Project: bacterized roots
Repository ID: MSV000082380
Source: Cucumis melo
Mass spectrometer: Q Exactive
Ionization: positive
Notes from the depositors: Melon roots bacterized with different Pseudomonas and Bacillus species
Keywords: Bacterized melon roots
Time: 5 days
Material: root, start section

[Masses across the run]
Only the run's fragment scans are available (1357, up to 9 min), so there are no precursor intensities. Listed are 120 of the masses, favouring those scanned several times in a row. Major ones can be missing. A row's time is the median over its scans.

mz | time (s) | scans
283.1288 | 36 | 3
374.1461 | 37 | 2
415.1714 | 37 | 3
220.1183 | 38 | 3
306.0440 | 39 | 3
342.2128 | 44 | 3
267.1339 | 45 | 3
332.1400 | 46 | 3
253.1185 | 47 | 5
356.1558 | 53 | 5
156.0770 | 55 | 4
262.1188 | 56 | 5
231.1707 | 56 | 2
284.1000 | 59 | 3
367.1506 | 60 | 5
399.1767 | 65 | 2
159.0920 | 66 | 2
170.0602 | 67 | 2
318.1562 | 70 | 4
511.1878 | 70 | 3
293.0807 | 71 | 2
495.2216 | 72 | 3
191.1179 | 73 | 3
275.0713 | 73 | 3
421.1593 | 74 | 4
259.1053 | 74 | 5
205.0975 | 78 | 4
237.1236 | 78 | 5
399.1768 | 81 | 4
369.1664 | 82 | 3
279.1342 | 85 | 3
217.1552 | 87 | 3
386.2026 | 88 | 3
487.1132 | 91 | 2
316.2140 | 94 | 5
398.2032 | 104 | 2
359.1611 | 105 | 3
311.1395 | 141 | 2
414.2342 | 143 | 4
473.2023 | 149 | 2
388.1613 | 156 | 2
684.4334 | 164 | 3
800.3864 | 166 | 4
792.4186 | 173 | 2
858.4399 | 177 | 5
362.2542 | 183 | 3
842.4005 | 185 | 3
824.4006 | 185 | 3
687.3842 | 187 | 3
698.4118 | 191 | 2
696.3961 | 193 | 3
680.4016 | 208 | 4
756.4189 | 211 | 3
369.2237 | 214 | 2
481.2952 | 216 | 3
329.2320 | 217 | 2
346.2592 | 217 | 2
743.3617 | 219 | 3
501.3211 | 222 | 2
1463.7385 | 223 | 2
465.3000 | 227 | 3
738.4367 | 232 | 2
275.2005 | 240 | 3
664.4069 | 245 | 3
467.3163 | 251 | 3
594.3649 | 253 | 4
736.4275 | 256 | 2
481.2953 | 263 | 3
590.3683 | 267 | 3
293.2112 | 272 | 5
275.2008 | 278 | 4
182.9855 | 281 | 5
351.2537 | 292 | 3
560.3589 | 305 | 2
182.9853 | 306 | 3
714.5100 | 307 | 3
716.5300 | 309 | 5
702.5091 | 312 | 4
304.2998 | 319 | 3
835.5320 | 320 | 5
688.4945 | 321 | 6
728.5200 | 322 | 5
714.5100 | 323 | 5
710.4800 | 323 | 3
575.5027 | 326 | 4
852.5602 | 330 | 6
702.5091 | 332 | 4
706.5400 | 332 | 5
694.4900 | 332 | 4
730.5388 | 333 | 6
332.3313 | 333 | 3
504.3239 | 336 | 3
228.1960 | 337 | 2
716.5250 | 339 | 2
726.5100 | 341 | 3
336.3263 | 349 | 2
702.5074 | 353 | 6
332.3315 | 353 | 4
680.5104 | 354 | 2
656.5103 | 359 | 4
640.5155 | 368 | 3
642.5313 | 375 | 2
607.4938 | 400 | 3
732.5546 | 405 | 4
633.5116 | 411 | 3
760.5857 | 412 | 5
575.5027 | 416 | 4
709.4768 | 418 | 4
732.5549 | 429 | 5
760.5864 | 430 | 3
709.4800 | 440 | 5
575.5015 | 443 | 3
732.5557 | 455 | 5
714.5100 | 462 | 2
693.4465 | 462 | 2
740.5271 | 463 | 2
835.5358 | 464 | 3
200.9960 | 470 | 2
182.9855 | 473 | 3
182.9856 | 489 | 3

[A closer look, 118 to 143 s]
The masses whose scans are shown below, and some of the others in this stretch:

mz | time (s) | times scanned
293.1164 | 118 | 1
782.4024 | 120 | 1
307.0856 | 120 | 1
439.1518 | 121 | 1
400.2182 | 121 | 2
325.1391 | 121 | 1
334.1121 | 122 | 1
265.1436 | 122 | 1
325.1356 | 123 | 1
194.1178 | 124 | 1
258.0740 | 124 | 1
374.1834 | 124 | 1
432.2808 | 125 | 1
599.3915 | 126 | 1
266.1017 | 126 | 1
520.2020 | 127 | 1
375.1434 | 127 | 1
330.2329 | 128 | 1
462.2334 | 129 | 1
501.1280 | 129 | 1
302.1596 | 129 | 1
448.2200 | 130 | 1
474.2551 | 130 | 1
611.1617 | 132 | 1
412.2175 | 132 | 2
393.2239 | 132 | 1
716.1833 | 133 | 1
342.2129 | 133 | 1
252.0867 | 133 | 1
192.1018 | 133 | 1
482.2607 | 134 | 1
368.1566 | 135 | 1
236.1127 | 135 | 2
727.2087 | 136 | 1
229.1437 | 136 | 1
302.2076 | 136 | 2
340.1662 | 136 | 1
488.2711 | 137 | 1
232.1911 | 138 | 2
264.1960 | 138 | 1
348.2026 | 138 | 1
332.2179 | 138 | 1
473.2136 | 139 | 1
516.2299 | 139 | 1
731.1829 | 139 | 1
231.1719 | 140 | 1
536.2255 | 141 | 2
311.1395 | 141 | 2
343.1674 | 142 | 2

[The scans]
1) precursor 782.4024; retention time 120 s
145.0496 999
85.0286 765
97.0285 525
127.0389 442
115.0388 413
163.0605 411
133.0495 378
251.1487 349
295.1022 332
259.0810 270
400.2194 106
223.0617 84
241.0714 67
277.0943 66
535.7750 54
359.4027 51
C32H64NO20+; most likely C16H30O10 as [2M+NH4]+. No structure assigned. Class: Fatty Acyls. Another ion of the same compound would help confirm this.

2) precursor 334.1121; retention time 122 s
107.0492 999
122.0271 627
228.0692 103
Fragments: 122.0271 C3H8NO2S+, 107.0492 C7H7O+. C17H20NO4S+; most likely C17H19NO4S as [M+H]+. No structure assigned. Class: Carboxylic acids and derivatives.

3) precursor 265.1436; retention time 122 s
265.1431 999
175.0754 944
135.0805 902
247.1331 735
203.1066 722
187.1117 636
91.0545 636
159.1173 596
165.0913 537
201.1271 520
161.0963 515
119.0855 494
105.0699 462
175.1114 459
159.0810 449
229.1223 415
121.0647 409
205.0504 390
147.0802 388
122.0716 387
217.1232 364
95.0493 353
Peaks explained: 247.1331 C15H19O3+, 175.0754 C11H11O2+, 135.0805 C9H11O+. Level 4: C15H21O4+.

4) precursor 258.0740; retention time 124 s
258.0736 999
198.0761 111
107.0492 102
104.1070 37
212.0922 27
C12H13NNaO4+; most likely C12H13NO4 as [M+Na]+. No structure assigned. Another ion of the same compound would help confirm this.

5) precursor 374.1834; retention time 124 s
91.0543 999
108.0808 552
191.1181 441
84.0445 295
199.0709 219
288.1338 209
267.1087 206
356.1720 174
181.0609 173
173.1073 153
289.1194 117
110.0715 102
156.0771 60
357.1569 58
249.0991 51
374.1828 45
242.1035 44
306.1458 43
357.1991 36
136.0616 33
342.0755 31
Assigned product ions: 191.1181 C11H15N2O+, 108.0808 C7H10N+, 91.0543 C7H7+, 84.0445 C4H6NO+. C18H24N5O4+; most likely C18H23N5O4 as [M+H]+. No structure assigned. Class: Carboxylic acids and derivatives.

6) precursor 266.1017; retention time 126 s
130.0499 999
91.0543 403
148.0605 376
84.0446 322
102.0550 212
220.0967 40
N-Phenylacetylglutamic acid, C13H15NO5, [M+H]+, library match (level 2). SMILES O=C(O)CCC(NC(=O)Cc1ccccc1)C(=O)O. Belongs to Organic acids and derivatives / Carboxylic acids and derivatives.

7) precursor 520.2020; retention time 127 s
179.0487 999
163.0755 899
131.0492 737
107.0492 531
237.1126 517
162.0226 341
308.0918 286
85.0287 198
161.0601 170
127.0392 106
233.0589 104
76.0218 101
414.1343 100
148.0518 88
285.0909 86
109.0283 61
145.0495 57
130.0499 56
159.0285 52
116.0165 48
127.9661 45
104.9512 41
Assigned product ions: 179.0487 C13H7O+, 163.0755 C10H11O2+, 131.0492 C9H7O+, 107.0492 C7H7O+. C22H34NO13+; most likely C22H30O13 as [M+NH4]+. No structure assigned.
Ranked candidates for C22H30O13 [M+NH4]+: COc1cc(C=CCO)ccc1OC(CO)COC1OC(COC(=O)CC(=O)O)C(O)C(O)C1O (in silico): 15% | other: 85%

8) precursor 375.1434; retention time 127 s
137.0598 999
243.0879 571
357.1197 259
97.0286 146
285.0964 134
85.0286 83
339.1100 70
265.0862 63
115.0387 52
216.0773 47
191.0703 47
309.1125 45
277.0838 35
Peaks explained: 285.0964 C13H17O7+, 265.0862 C17H13O3+, 137.0598 C8H9O2+, 115.0387 C5H7O3+, 97.0286 C5H5O2+, 85.0286 C4H5O2+. Best ion formula, uncertain: C20H23O7+.

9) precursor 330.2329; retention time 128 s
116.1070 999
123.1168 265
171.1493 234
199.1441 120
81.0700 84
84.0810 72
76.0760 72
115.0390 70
By mass alone: 123.1168 C9H15+, 116.1070 C6H14NO+, 84.0810 C5H10N+, 81.0700 C6H9+, 76.0760 C3H10NO+.

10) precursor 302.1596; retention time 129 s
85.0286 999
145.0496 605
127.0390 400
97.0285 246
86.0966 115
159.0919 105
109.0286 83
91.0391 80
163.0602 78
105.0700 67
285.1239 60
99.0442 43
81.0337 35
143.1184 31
Assigned ions: 145.0496 C6H9O4+, 85.0286 C4H5O2+. Phenylethyl 2-Glucoside, OCC1OC(OCCc2ccccc2)C(O)C(O)C1O or a close isomer (C14H20O6, [M+NH4]+). Class: Organooxygen compounds.

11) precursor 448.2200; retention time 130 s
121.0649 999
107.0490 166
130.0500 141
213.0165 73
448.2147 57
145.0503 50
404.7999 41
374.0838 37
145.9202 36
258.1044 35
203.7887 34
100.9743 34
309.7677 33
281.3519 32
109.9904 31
Best ion formula, uncertain: C20H34NO10+. This scan alone may not settle the call.

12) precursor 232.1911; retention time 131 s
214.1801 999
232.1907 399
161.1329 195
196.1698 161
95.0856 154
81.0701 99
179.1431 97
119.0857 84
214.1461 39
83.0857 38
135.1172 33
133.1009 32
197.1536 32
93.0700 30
Peaks explained: 214.1801 C12H24NO2+, 161.1329 C12H17+. C12H26NO3+; most likely C12H25NO3 as [M+H]+. No structure assigned.

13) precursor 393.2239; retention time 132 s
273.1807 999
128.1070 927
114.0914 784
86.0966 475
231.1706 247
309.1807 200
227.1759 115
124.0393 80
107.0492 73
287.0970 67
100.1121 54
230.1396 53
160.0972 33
Neutral losses: C6H10O5 to 231.1706. Peaks explained: 309.1807 C16H25N2O4+, 273.1807 C13H25N2O4+, 231.1706 C11H23N2O3+, 128.1070 C7H14NO+, 114.0914 C6H12NO+, 86.0966 C5H12N+. C17H33N2O8+; most likely C17H32N2O8 as [M+H]+. No structure assigned.

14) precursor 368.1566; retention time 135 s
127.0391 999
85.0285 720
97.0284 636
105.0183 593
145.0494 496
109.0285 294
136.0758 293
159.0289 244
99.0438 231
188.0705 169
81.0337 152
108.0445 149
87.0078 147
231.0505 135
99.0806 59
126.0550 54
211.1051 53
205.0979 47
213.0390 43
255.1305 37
Assigned ions: 145.0494 C6H9O4+, 127.0391 C6H7O3+, 109.0285 C6H5O2+, 105.0183 C3H5O4+, 97.0284 C5H5O2+, 85.0285 C4H5O2+. The ion is C14H26NO10+.

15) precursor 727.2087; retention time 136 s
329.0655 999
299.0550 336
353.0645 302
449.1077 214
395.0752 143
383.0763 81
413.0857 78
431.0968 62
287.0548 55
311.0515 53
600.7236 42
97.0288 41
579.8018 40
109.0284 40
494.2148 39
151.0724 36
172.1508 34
Assigned product ions: 329.0655 C17H13O7+, 299.0550 C16H11O6+. C32H39O19+; most likely C32H38O19 as [M+H]+. No structure assigned. Class: Flavonoids.

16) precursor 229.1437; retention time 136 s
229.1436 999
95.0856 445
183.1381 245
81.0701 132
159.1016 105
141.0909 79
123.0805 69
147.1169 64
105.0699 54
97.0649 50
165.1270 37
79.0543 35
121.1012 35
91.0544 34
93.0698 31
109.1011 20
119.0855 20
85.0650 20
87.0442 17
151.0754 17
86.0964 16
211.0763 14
Fragment formulas: 183.1381 C11H19O2+, 95.0856 C7H11+. C12H21O4+; most likely C12H20O4 as [M+H]+. No structure assigned.

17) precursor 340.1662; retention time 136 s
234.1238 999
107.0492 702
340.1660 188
Peaks explained: 234.1238 C12H16N3O2+, 107.0492 C7H7O+. C19H22N3O3+; most likely C19H21N3O3 as [M+H]+. No structure assigned.

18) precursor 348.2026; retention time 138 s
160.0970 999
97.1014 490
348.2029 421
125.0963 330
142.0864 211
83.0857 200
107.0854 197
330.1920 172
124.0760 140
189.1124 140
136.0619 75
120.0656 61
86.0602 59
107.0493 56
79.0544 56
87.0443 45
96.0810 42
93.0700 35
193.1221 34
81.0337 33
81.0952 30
Level 4: C16H29NO7 | [M+H]+.

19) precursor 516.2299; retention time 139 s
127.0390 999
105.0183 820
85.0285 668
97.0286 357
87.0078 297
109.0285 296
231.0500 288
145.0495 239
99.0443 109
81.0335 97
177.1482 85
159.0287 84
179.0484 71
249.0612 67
Peaks explained: 127.0390 C6H7O3+, 105.0183 C3H5O4+, 85.0285 C4H5O2+. C20H38NO14+; most likely C20H34O14 as [M+NH4]+. No structure assigned.

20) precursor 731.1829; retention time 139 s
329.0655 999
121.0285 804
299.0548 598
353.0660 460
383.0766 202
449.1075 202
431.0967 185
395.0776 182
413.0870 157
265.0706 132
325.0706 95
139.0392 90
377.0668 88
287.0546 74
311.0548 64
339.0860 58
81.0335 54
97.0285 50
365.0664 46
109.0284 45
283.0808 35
Assigned ions: 353.0660 C19H13O7+, 329.0655 C17H13O7+, 299.0548 C16H11O6+, 121.0285 C7H5O2+. C34H35O18+; most likely C34H34O18 as [M+H]+. No structure assigned. Class: Flavonoids.

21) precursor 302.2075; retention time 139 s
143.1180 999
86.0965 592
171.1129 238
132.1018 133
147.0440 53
Peaks explained: 171.1129 C8H15N2O2+, 143.1180 C7H15N2O+, 132.1018 C6H14NO2+, 86.0965 C5H12N+. C14H28N3O4+; most likely C14H27N3O4 as [M+H]+. No structure assigned.
Ranked candidates for C14H27N3O4 [M+H]+: Gly-Ile-Ile, CCC(C)C(NC(=O)C(NC(=O)CN)C(C)CC)C(=O)O: 17% | Gly-Leu-Ile, CCC(C)C(NC(=O)C(CC(C)C)NC(=O)CN)C(=O)O: 5% | Gly-Ile-Leu, CCC(C)C(NC(=O)CN)C(=O)NC(CC(C)C)C(=O)O: 4% | other: 74%

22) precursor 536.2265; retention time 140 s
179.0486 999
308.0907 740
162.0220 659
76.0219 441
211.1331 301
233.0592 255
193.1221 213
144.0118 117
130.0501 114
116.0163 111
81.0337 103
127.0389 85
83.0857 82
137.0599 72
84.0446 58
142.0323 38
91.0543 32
Peaks explained: 308.0907 C10H18N3O6S+, 211.1331 C12H19O3+, 162.0220 C5H8NO3S+, 76.0219 C2H6NS+. C22H38N3O10S+; most likely C22H37N3O10S as [M+H]+. No structure assigned. Class: Carboxylic acids and derivatives.

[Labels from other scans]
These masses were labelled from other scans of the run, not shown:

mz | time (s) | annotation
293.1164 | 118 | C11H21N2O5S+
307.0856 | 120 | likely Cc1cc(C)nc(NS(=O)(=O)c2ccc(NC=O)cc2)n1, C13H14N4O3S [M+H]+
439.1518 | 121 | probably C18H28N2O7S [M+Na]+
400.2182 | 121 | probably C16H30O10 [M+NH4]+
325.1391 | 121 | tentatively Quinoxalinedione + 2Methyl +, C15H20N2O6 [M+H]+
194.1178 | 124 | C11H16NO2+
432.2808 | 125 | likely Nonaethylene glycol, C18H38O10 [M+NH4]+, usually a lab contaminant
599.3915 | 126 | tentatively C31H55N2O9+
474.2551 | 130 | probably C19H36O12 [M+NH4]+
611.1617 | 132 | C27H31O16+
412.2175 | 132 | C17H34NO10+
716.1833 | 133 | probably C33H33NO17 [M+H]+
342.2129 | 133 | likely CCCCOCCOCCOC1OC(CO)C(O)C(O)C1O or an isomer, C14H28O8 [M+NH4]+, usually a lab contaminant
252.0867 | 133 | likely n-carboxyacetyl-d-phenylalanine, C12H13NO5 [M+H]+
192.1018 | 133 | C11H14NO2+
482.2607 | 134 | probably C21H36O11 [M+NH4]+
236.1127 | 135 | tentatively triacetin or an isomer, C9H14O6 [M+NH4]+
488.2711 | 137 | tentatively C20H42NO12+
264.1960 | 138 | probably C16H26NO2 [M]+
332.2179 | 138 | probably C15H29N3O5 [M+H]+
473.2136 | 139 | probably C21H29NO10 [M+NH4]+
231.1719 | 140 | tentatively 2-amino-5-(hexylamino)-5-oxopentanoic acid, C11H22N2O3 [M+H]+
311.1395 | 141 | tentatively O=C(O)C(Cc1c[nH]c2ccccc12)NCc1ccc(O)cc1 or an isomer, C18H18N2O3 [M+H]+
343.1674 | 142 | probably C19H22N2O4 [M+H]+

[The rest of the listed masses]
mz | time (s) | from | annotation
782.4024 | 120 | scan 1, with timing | probably [2M+NH4]+ of the molecule that gives 400.2182 (C16H30O10)
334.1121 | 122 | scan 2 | probably C17H19NO4S [M+H]+
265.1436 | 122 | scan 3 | C15H21O4+
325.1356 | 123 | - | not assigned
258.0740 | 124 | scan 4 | probably C12H13NO4 [M+Na]+
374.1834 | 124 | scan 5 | probably C18H23N5O4 [M+H]+
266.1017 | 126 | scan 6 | putatively N-Phenylacetylglutamic acid, C13H15NO5 [M+H]+
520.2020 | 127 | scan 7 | probably C22H30O13 [M+NH4]+
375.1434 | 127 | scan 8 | tentatively C20H23O7+
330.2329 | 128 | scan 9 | not assigned
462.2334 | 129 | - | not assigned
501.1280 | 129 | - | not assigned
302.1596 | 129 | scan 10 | Phenylethyl 2-Glucoside or an isomer, C14H20O6 [M+NH4]+
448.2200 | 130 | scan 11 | tentatively C20H34NO10+
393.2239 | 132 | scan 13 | probably C17H32N2O8 [M+H]+
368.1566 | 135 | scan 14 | C14H26NO10+
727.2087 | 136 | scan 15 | probably C32H38O19 [M+H]+
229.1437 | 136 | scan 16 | probably C12H20O4 [M+H]+
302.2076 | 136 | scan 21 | probably C14H27N3O4 [M+H]+
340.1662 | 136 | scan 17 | probably C19H21N3O3 [M+H]+
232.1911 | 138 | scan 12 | probably C12H25NO3 [M+H]+
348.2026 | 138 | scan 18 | probably C16H29NO7 [M+H]+
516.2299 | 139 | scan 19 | probably C20H34O14 [M+NH4]+
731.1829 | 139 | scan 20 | probably C34H34O18 [M+H]+
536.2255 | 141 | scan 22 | probably C22H37N3O10S [M+H]+

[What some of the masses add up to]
- At 121 s, 2 masses probably come from one molecule, C16H30O10: 400.2182 [M+NH4]+ and 782.4024 [2M+NH4]+.